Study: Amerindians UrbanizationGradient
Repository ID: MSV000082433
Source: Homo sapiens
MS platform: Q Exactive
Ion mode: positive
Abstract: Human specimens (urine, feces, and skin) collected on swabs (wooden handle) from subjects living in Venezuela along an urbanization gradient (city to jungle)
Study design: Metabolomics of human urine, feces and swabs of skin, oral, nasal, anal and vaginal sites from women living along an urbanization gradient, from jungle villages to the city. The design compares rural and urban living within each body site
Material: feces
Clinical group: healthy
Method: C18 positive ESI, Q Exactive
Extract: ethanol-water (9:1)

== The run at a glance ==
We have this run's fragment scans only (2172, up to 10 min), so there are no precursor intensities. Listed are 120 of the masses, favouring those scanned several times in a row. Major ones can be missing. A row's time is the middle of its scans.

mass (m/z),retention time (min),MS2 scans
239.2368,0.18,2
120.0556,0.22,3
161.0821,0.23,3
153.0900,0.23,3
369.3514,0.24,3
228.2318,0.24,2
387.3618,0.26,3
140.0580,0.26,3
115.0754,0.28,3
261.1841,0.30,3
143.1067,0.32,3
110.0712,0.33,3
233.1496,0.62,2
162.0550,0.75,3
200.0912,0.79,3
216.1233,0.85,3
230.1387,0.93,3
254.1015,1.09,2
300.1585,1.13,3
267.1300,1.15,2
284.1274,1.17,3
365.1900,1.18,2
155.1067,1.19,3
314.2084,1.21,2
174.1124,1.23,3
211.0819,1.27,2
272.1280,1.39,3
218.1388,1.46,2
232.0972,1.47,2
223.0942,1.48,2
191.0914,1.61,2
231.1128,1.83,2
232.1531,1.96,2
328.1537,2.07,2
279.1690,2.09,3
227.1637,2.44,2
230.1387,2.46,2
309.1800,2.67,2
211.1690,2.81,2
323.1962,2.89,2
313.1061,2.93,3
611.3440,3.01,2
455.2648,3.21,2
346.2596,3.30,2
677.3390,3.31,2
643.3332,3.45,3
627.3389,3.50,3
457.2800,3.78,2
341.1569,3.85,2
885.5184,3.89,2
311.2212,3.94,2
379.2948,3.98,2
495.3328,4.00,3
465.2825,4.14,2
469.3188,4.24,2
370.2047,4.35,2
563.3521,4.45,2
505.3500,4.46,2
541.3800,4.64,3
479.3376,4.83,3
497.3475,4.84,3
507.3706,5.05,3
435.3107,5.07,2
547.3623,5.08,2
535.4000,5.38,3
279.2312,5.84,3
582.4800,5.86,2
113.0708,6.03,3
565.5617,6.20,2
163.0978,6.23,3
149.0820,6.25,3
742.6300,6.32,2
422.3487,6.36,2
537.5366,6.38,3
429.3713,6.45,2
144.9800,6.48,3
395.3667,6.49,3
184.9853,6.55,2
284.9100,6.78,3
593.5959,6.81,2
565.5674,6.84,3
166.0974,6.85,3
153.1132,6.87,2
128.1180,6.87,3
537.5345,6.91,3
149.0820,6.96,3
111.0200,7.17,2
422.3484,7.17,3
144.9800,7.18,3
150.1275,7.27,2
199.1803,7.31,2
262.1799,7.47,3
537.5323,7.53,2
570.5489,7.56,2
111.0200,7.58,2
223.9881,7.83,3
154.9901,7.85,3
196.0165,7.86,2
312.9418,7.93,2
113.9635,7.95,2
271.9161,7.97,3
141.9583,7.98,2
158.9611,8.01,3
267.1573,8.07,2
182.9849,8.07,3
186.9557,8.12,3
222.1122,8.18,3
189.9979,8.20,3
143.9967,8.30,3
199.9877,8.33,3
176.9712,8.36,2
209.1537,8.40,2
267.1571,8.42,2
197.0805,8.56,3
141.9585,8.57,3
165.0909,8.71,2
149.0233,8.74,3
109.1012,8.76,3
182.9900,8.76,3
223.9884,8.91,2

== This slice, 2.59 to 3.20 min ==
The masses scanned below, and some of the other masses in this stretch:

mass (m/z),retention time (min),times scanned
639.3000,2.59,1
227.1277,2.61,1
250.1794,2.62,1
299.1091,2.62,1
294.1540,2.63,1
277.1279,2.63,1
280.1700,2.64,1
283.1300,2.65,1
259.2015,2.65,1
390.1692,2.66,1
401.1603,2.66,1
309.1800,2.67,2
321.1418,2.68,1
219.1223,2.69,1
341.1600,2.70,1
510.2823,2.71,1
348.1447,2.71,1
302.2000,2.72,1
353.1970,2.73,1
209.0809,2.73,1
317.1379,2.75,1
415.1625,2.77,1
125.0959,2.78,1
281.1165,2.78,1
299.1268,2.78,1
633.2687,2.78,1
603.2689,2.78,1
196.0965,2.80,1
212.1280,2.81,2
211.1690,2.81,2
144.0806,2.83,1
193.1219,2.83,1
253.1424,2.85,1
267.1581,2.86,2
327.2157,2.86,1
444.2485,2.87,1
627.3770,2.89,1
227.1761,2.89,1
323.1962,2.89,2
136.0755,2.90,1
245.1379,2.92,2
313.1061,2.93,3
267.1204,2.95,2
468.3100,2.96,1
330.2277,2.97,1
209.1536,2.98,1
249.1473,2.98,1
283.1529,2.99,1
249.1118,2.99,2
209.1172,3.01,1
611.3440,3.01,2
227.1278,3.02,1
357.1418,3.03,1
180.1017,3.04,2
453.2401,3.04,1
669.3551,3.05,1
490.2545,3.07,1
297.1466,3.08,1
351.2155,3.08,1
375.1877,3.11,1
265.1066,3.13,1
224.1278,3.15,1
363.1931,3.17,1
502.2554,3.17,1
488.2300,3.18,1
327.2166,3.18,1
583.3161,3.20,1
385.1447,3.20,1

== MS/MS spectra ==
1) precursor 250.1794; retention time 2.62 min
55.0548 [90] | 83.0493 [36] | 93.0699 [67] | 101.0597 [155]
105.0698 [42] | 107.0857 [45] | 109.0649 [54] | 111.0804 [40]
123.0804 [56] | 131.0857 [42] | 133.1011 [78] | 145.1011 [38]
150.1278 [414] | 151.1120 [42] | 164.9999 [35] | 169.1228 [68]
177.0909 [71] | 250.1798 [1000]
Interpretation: Ion formula C15H24NO2+; adduct and structure open.
Annotated peaks: 250.1798 C15H24NO2+ precursor; 177.0909 C11H13O2+ (C4H11N lost); 169.1228 C10H17O2+ (C5H7N lost); 151.1120 C10H15O+ (C5H9NO lost); 150.1278 C10H16N+ (C5H8O2 lost); 145.1011 C11H13+ (C4H11NO2 lost); 133.1011 C10H13+ (C5H11NO2 lost); 131.0857 C10H11+ (C5H13NO2 lost); 123.0804 C8H11O+ (C7H13NO lost); 111.0804 C7H11O+ (C8H13NO lost); 109.0649 C7H9O+ (C8H15NO lost); 107.0857 C8H11+ (C7H13NO2 lost); 105.0698 C8H9+ (C7H15NO2 lost); 101.0597 C5H9O2+ (C10H15N lost); 93.0699 C7H9+ (C8H15NO2 lost); 83.0493 C5H7O+ (C10H17NO lost); 55.0548 C4H7+ (C11H17NO2 lost)

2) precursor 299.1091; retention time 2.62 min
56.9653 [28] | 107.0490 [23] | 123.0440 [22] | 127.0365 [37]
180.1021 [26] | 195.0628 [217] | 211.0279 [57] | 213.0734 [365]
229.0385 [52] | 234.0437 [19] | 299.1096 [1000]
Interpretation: Tentatively 3R-[3R-(3R-Hydroxybutyryloxy)-butyryloxy)buteric acid, CC(O)CC(=O)OC(C)CC(=O)OC(C)CC(=O)O (C12H20O7, [M+Na]+).
Ranked candidates for C12H20O7 [M+Na]+: 3R-[3R-(3R-Hydroxybutyryloxy)-butyryloxy)buteric acid, CC(O)CC(=O)OC(C)CC(=O)OC(C)CC(=O)O (66%); none of these (34%)
Annotated peaks: 299.1096 C12H20NaO7+ precursor; 213.0734 C8H14NaO5+ (C4H6O2 lost); 195.0628 C8H12NaO4+ (C4H8O3 lost); 127.0365 C4H8NaO3+ (C8H12O4 lost); 123.0440 C7H7O2+; 107.0490 C7H7O+

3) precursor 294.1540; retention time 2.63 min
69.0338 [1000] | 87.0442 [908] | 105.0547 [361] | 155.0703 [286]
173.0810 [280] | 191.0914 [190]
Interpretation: Elutes with scan 2, and together they fit one molecule, C12H20O7, as [M+Na]+ there and [M+NH4]+ here. Likely 3R-[3R-(3R-Hydroxybutyryloxy)-butyryloxy)buteric acid, CC(O)CC(=O)OC(C)CC(=O)OC(C)CC(=O)O (C12H20O7, [M+NH4]+).
Ranked candidates for C12H20O7 [M+NH4]+: 3R-[3R-(3R-Hydroxybutyryloxy)-butyryloxy)buteric acid, CC(O)CC(=O)OC(C)CC(=O)OC(C)CC(=O)O (71%); 2-[3-(4-hydroxybutanoyloxy)butanoyloxy]butanoic acid, CCC(OC(=O)CC(C)OC(=O)CCCO)C(=O)O (4%); none of these (25%)
Annotated peaks: 191.0914 C8H15O5+ (C4H9NO2 lost); 173.0810 C8H13O4+ (C4H11NO3 lost); 155.0703 C8H11O3+; 105.0547 C4H9O3+ (C8H15NO4 lost); 87.0442 C4H7O2+; 69.0338 C4H5O+

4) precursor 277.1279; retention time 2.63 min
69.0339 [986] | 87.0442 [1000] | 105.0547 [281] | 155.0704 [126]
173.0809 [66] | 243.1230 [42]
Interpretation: Elutes with scan 3, and together they fit one molecule, C12H20O7, as [M+NH4]+ there and [M+H]+ here. Likely 3R-[3R-(3R-Hydroxybutyryloxy)-butyryloxy)buteric acid, CC(O)CC(=O)OC(C)CC(=O)OC(C)CC(=O)O (C12H20O7, [M+H]+). Class: Carboxylic acids and derivatives.
Ranked candidates for C12H20O7 [M+H]+: 3R-[3R-(3R-Hydroxybutyryloxy)-butyryloxy)buteric acid, CC(O)CC(=O)OC(C)CC(=O)OC(C)CC(=O)O (75%); none of these (25%)
Annotated peaks: 173.0809 C8H13O4+ (C4H8O3 lost); 155.0704 C8H11O3+ (C4H10O4 lost); 105.0547 C4H9O3+ (C8H12O4 lost); 87.0442 C4H7O2+ (C8H14O5 lost); 69.0339 C4H5O+

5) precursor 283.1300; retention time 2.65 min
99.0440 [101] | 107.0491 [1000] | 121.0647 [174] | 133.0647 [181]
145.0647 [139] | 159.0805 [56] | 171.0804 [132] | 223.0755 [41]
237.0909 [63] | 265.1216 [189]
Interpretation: Ion formula C16H20NaO3+; adduct and structure open. Another ion of the same compound would help confirm this.
Annotated peaks: 171.0804 C12H11O+ (C4H9NaO2 lost); 159.0805 C11H11O+ (C5H9NaO2 lost); 145.0647 C10H9O+ (C6H11NaO2 lost); 133.0647 C9H9O+ (C7H11NaO2 lost); 121.0647 C8H9O+ (C8H11NaO2 lost); 107.0491 C7H7O+ (C9H13NaO2 lost); 99.0440 C5H7O2+ (C11H13NaO lost)

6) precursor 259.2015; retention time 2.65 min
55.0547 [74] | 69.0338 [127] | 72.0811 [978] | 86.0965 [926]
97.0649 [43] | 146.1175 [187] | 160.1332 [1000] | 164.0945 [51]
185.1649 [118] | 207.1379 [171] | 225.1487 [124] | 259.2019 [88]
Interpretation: Likely formula C13H26N2O3 ([M+H]+, ion C13H27N2O3+). Class: Carboxylic acids and derivatives.
Ranked candidates for C13H26N2O3 [M+H]+: CCOC(=O)C(NC(=O)C(N)C(C)C)C(C)CC (in silico) (13%); none of these (87%)
Annotated peaks: 259.2019 C13H27N2O3+ precursor; 185.1649 C10H21N2O+ (C3H6O2 lost); 160.1332 C8H18NO2+ (C5H9NO lost); 146.1175 C7H16NO2+ (C6H11NO lost); 97.0649 C6H9O+ (C7H18N2O2 lost); 86.0965 C5H12N+ (C8H15NO3 lost); 72.0811 C4H10N+ (C9H17NO3 lost); 69.0338 C4H5O+ (C9H22N2O2 lost); 55.0547 C4H7+

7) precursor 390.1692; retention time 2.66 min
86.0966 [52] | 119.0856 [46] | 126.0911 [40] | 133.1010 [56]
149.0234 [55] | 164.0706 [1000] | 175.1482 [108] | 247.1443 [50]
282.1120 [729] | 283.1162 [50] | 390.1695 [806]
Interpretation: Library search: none. Ranked ion formulas (unconfirmed): C24H24NO4+, score 0.67; C16H28N3O6S+, score 0.30. If right, neutral C24H23NO4, [M+H]+. Assuming C24H24NO4+: peaks explained: 282.1120 C17H16NO3+, 164.0706 C9H10NO2+, 149.0234 C8H5O3+, 133.1010 C10H13+, 126.0911 C7H12NO+, 119.0856 C9H11+, 86.0966 C5H12N+.

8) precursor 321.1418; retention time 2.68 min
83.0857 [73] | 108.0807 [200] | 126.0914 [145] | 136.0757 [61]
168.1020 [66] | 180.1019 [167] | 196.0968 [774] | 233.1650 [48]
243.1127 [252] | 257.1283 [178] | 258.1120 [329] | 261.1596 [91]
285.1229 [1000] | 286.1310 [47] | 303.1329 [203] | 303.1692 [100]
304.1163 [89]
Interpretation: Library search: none. No formula scored well. Small ions: 136.0757 C8H10NO+, 126.0914 C7H12NO+, 108.0807 C7H10N+, 83.0857 C6H11+.

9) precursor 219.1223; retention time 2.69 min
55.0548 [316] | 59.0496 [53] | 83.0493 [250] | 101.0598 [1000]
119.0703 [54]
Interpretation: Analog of Ethylene glycol diglycidyl ether (C(COCC1CO1)OCC1CO1); mass difference +44.0262, +C2H4O. So [M+H]+ of C10H18O5. The link is tentative.
Annotated peaks: 119.0703 C5H11O3+ (C5H8O2 lost); 101.0598 C5H9O2+ (C5H10O3 lost); 83.0493 C5H7O+ (C5H12O4 lost); 59.0496 C3H7O+ (C7H12O4 lost); 55.0548 C4H7+ (C6H12O5 lost)

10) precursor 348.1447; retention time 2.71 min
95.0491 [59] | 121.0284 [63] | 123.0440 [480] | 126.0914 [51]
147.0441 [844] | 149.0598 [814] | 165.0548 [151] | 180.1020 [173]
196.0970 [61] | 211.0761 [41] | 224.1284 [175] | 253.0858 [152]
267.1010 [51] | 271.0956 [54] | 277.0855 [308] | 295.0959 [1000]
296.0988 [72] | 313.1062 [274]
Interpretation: Likely formula C18H18O6 ([M+NH4]+, ion C18H22NO6+).
Ranked candidates for C18H18O6 [M+NH4]+: O=C(O)CC(c1cccc(O)c1)C(CC(=O)O)c1cccc(O)c1 (in silico) (12%); O=C(O)CCc1ccc(Oc2cc(CCC(=O)O)ccc2O)cc1 (4%); none of these (84%)
Annotated peaks: 313.1062 C18H17O5+ (H2O + NH3 lost); 295.0959 C18H15O4+ (2 H2O + NH3 lost); 277.0855 C18H13O3+; 271.0956 C16H15O4+ (C2H7NO2 lost); 267.1010 C17H15O3+; 253.0858 C16H13O3+; 224.1284 C12H18NO3+ (C6H4O3 lost); 211.0761 C14H11O2+ (C4H11NO4 lost); 196.0970 C10H14NO3+ (C8H8O3 lost); 180.1020 C10H14NO2+ (C8H8O4 lost); 165.0548 C9H9O3+ (C9H13NO3 lost); 149.0598 C9H9O2+ (C9H13NO4 lost); 147.0441 C9H7O2+; 123.0440 C7H7O2+; 121.0284 C7H5O2+; 95.0491 C6H7O+

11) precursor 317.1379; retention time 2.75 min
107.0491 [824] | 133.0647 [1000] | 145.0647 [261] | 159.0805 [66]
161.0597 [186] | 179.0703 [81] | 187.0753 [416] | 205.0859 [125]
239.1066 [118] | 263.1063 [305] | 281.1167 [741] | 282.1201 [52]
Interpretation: Likely formula C18H20O5 ([M+H]+, ion C18H21O5+).
Annotated peaks: 281.1167 C18H17O3+ (2 H2O lost); 263.1063 C18H15O2+ (3 H2O lost); 239.1066 C16H15O2+ (C2H6O3 lost); 205.0859 C12H13O3+ (C6H8O2 lost); 187.0753 C12H11O2+ (C6H10O3 lost); 179.0703 C10H11O3+ (C8H10O2 lost); 161.0597 C10H9O2+ (C8H12O3 lost); 159.0805 C11H11O+ (C7H10O4 lost); 145.0647 C10H9O+ (C8H12O4 lost); 133.0647 C9H9O+ (C9H12O4 lost); 107.0491 C7H7O+

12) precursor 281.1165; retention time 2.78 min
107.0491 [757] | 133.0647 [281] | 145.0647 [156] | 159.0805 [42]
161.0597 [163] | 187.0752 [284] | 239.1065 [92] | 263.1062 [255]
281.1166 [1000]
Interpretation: Appears at about the same time as scan 11, and together they fit one molecule, C18H20O5, as [M+H]+ there and [M+H-2H2O]+ here. So this ion is probably C18H17O3+.
Annotated peaks: 281.1166 C18H17O3+ precursor; 263.1062 C18H15O2+ (H2O lost); 239.1065 C16H15O2+ (C2H2O lost); 187.0752 C12H11O2+ (C6H6O lost); 161.0597 C10H9O2+ (C8H8O lost); 159.0805 C11H11O+ (C7H6O2 lost); 145.0647 C10H9O+ (C8H8O2 lost); 133.0647 C9H9O+ (C9H8O2 lost); 107.0491 C7H7O+ (C11H10O2 lost)

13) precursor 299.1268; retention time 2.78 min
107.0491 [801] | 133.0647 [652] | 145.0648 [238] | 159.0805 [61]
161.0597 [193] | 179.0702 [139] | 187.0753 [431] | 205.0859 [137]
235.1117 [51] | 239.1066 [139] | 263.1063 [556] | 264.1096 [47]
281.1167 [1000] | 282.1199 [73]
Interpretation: Comes out with scan 11, and the two masses fit one molecule, C18H20O5, as [M+H]+ there and [M+H-H2O]+ here. Without that clue: [M+H]+, C18H18O4, O=C1OCC(Cc2cccc(O)c2)C1Cc1cccc(O)c1, Enterolactone [level 2]. Compound class: Lignans, neolignans and related compounds / Furanoid lignans.
Annotated peaks: 281.1167 C18H17O3+ (H2O lost); 263.1063 C18H15O2+ (2 H2O lost); 239.1066 C16H15O2+ (C2H4O2 lost); 235.1117 C17H15O+ (CH2O2 + H2O lost); 205.0859 C12H13O3+ (C6H6O lost); 187.0753 C12H11O2+ (C6H8O2 lost); 179.0702 C10H11O3+ (C8H8O lost); 161.0597 C10H9O2+ (C8H10O2 lost); 159.0805 C11H11O+ (C7H8O3 lost); 145.0648 C10H9O+ (C8H10O3 lost); 133.0647 C9H9O+ (C9H10O3 lost); 107.0491 C7H7O+ (*Cc1cccc(O)c1)

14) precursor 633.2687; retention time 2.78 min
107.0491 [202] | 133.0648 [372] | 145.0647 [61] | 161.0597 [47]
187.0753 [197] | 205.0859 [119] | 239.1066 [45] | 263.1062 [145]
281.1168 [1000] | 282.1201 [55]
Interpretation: Elutes with scan 11, and together they fit one molecule, C18H20O5, as [M+H]+ there and [2M+H]+ here. The ion is then C36H41O10+.
Annotated peaks: 281.1168 C18H17O3+; 263.1062 C18H15O2+; 239.1066 C16H15O2+; 205.0859 C12H13O3+; 187.0753 C12H11O2+; 161.0597 C10H9O2+; 145.0647 C10H9O+; 133.0648 C9H9O+; 107.0491 C7H7O+

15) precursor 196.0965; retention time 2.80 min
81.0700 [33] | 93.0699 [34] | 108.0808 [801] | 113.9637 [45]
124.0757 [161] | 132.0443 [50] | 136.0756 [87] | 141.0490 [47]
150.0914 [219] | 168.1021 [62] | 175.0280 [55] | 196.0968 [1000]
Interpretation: Likely formula C10H13NO3 ([M+H]+, ion C10H14NO3+).
Annotated peaks: 196.0968 C10H14NO3+ precursor; 168.1021 C9H14NO2+ (CO lost); 150.0914 C9H12NO+ (CH2O2 lost); 136.0756 C8H10NO+ (C2H4O2 lost); 132.0443 C8H6NO+; 124.0757 C7H10NO+ (C3H4O2 lost); 108.0808 C7H10N+ (C3H4O3 lost); 93.0699 C7H9+ (C3H5NO3 lost); 81.0700 C6H9+ (C4H5NO3 lost)

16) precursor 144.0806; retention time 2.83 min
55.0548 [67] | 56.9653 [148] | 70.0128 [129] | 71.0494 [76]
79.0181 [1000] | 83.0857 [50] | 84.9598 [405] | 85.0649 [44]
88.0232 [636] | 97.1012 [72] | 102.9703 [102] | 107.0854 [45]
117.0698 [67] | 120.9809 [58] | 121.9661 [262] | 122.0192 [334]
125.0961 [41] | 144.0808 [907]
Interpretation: Best ion formula, uncertain: C10H10N+. The call may need more than this one scan. Some main peaks are unassigned, so the spectrum may be mixed.

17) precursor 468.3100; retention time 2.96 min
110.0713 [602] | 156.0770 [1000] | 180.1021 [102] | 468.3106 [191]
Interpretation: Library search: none. No formula scored well. Small ions: 156.0770 C6H10N3O2+, 110.0713 C5H8N3+.

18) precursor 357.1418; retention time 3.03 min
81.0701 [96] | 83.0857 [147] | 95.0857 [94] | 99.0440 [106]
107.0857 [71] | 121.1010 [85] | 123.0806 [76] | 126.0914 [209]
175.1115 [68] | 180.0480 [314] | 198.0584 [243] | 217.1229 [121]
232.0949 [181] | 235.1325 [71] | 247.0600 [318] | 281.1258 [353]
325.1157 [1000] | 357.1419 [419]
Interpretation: Likely formula C17H22N2O5 ([M+Na]+, ion C17H22N2NaO5+). Another ion of the same compound would help confirm this.
Annotated peaks: 357.1419 C17H22N2NaO5+ precursor; 325.1157 C16H18N2NaO4+ (CH4O lost); 281.1258 C15H18N2NaO2+ (C2H4O3 lost); 247.0600 C13H11O5+ (C4H11N2Na lost); 235.1325 C14H19O3+ (C3H3N2NaO2 lost); 232.0949 C11H15NNaO3+ (C6H7NO2 lost); 217.1229 C14H17O2+ (C3H5N2NaO3 lost); 175.1115 C12H15O+ (C5H7N2NaO4 lost); 126.0914 C7H12NO+; 123.0806 C8H11O+; 121.1010 C9H13+; 107.0857 C8H11+; 99.0440 C5H7O2+; 95.0857 C7H11+; 83.0857 C6H11+; 81.0701 C6H9+

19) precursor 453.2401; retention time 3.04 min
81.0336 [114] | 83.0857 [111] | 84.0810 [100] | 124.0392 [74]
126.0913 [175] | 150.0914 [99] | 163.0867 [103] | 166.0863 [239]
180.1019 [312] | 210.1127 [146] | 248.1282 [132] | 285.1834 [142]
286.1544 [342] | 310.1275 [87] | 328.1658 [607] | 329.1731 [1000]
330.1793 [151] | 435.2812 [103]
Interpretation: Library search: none. No formula scored well. Small ions: 150.0914 C9H12NO+, 126.0913 C7H12NO+, 124.0392 C6H6NO2+, 84.0810 C5H10N+, 83.0857 C6H11+, 81.0336 C5H5O+.

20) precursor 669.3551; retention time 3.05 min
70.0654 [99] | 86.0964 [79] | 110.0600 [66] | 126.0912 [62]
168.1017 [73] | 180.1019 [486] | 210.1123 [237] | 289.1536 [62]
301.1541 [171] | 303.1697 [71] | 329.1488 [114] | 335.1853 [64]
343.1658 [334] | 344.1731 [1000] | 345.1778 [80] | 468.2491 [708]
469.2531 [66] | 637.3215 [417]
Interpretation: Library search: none. No formula scored well. Small ions: 126.0912 C7H12NO+, 110.0600 C6H8NO+, 86.0964 C5H12N+, 70.0654 C4H8N+.

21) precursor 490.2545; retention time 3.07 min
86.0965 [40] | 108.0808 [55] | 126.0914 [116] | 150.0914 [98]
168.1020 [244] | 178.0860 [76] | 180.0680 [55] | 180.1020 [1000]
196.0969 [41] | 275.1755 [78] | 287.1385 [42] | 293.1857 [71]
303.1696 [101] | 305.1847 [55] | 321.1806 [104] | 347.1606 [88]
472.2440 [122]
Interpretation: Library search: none. Ranked ion formulas (unconfirmed): C25H36N3O7+, score 0.79. If right, neutral C25H35N3O7, [M+H]+. Assuming C25H36N3O7+: fragments: 472.2440 C25H34N3O6+, 347.1606 C18H23N2O5+, 321.1806 C17H25N2O4+, 305.1847 C17H25N2O3+, 303.1696 C17H23N2O3+, 293.1857 C16H25N2O3+, 287.1385 C16H19N2O3+, 275.1755 C16H23N2O2+, 196.0969 C10H14NO3+, 180.1020 C10H14NO2+, 178.0860 C10H12NO2+, 168.1020 C9H14NO2+, 150.0914 C9H12NO+, 126.0914 C7H12NO+, 108.0808 C7H10N+, 86.0965 C5H12N+. Mass differences fit H2O to 472.2440.

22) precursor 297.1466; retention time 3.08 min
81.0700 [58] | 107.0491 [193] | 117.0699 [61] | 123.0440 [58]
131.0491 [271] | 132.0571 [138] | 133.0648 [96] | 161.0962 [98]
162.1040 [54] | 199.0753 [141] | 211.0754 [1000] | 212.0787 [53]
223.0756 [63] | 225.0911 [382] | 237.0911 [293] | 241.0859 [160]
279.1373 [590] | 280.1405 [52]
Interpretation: Likely formula C19H20O3 ([M+H]+, ion C19H21O3+).
Ranked candidates for C19H20O3 [M+H]+: Acerogenin L, O=C1CCCCc2ccc(cc2)Oc2cc(ccc2O)CC1 (6%); Oc1ccc2cc1Oc1ccc(cc1)CCC(O)CCC=C2 (in silico) (4%); none of these (90%)
Annotated peaks: 279.1373 C19H19O2+ (H2O lost); 241.0859 C15H13O3+ (C4H8 lost); 237.0911 C16H13O2+ (C3H8O lost); 225.0911 C15H13O2+ (C4H8O lost); 223.0756 C15H11O2+ (C4H10O lost); 211.0754 C14H11O2+ (C5H10O lost); 199.0753 C13H11O2+ (C6H10O lost); 161.0962 C11H13O+ (C8H8O2 lost); 133.0648 C9H9O+ (C10H12O2 lost); 132.0571 C9H8O+•; 131.0491 C9H7O+ (C10H14O2 lost); 123.0440 C7H7O2+ (C12H14O lost); 117.0699 C9H9+ (C10H12O3 lost); 107.0491 C7H7O+ (C12H14O2 lost); 81.0700 C6H9+

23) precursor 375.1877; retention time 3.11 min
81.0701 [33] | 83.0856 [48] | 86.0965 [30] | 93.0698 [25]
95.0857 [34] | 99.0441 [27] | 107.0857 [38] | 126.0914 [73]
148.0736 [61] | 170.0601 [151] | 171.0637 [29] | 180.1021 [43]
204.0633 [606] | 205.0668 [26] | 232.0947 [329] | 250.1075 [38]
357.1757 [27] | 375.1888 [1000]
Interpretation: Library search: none. No formula scored well. Small ions: 126.0914 C7H12NO+, 107.0857 C8H11+, 95.0857 C7H11+, 86.0965 C5H12N+, 83.0856 C6H11+, 81.0701 C6H9+.

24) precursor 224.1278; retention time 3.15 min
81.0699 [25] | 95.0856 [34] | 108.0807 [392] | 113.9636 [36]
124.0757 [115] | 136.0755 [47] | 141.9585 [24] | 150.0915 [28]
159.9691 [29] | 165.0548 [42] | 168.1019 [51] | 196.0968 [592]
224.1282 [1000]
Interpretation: Best ion formula, uncertain: C12H18NO3+.
Annotated peaks: 224.1282 C12H18NO3+ precursor; 196.0968 C10H14NO3+ (C2H4 lost); 168.1019 C9H14NO2+ (C3H4O lost); 165.0548 C9H9O3+ (C3H9N lost); 150.0915 C9H12NO+ (C3H6O2 lost); 136.0755 C8H10NO+ (C4H8O2 lost); 124.0757 C7H10NO+ (C5H8O2 lost); 108.0807 C7H10N+ (C5H8O3 lost); 95.0856 C7H11+ (C5H7NO3 lost); 81.0699 C6H9+ (C6H9NO3 lost)

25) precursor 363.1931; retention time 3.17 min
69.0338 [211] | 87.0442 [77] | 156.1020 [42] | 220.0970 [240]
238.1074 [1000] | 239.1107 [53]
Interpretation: Best ion formula, uncertain: C19H27N2O5+.
Ranked candidates for C19H26N2O5 [M+H]+: O=C(NC1CCCCC1)NC1C2COC(O2)C(Oc2ccccc2)C1O (10%); none of these (90%)
Annotated peaks: 238.1074 C12H16NO4+ (C7H11NO lost); 220.0970 C12H14NO3+ (C7H13NO2 lost); 156.1020 C8H14NO2+; 87.0442 C4H7O2+; 69.0338 C4H5O+

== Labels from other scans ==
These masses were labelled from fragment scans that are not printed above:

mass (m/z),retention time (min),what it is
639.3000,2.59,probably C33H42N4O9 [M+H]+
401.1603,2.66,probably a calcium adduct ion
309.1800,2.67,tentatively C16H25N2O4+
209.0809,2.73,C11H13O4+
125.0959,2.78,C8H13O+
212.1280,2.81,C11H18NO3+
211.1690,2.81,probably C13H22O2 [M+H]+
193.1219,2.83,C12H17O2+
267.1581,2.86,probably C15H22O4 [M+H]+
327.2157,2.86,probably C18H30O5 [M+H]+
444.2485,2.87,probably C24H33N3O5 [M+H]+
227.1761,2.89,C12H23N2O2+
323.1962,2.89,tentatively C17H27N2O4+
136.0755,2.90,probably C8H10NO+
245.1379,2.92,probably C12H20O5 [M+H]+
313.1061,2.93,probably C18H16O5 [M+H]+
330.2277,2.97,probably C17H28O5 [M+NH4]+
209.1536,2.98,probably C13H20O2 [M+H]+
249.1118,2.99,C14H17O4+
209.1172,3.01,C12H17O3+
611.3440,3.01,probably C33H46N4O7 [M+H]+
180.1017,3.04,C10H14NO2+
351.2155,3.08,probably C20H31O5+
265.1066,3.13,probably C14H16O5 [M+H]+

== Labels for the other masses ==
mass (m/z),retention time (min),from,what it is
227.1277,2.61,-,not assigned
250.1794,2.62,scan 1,C15H24NO2+
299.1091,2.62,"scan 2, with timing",probably [M+Na]+ of the molecule that gives 277.1279 (C12H20O7)
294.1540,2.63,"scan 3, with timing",probably [M+NH4]+ of the molecule that gives 277.1279 (C12H20O7)
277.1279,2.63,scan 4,"likely 3R-[3R-(3R-Hydroxybutyryloxy)-butyryloxy)buteric acid, C12H20O7 [M+H]+"
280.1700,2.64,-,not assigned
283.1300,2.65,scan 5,probably C16H20NaO3+
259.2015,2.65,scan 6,probably C13H26N2O3 [M+H]+
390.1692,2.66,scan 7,not assigned
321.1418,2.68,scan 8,not assigned
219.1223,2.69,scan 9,probably C10H18O5 [M+H]+
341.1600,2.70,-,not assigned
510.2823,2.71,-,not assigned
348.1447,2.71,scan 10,probably C18H18O6 [M+NH4]+
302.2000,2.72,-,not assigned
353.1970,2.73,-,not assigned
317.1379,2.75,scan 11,probably C18H20O5 [M+H]+
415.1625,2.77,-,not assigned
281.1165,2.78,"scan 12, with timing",probably [M+H-H2O]+ of the molecule that gives 299.1268 (putatively Enterolactone)
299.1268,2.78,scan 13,"putatively Enterolactone, C18H18O4 [M+H]+"
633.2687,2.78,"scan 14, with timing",probably [2M+H]+ of the molecule that gives 317.1379 (C18H20O5)
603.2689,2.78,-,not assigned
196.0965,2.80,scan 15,probably C10H13NO3 [M+H]+
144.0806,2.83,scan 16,tentatively C10H10N+ (the spectrum may be mixed)
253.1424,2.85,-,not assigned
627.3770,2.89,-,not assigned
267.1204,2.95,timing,probably [M+Na]+ of the molecule that gives 245.1379 (C12H20O5)
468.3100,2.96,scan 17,not assigned
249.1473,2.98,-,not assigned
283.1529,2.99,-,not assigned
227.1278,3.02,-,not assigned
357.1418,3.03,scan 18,probably C17H22N2O5 [M+Na]+
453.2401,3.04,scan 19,not assigned
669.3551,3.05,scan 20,not assigned
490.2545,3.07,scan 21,not assigned
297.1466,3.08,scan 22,probably C19H20O3 [M+H]+
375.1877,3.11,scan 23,not assigned
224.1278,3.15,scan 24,tentatively C12H18NO3+
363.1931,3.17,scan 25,tentatively C19H27N2O5+
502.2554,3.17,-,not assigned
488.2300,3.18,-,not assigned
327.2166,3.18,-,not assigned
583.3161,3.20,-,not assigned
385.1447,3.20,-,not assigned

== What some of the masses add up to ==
- At 2.63 min, 3 masses probably come from one molecule, likely 3R-[3R-(3R-Hydroxybutyryloxy)-butyryloxy)buteric acid (C12H20O7): 277.1279 [M+H]+, 299.1091 [M+Na]+ and 294.1540 [M+NH4]+.
- At 2.75 min, 2 masses probably come from one molecule, C18H20O5: 317.1379 [M+H]+ and 633.2687 [2M+H]+.
- At 2.78 min, 2 masses probably come from one molecule, putatively Enterolactone (C18H18O4): 299.1268 [M+H]+ and 281.1165 [M+H-H2O]+.
- At 2.92 min, 2 masses probably come from one molecule, C12H20O5: 245.1379 [M+H]+ and 267.1204 [M+Na]+.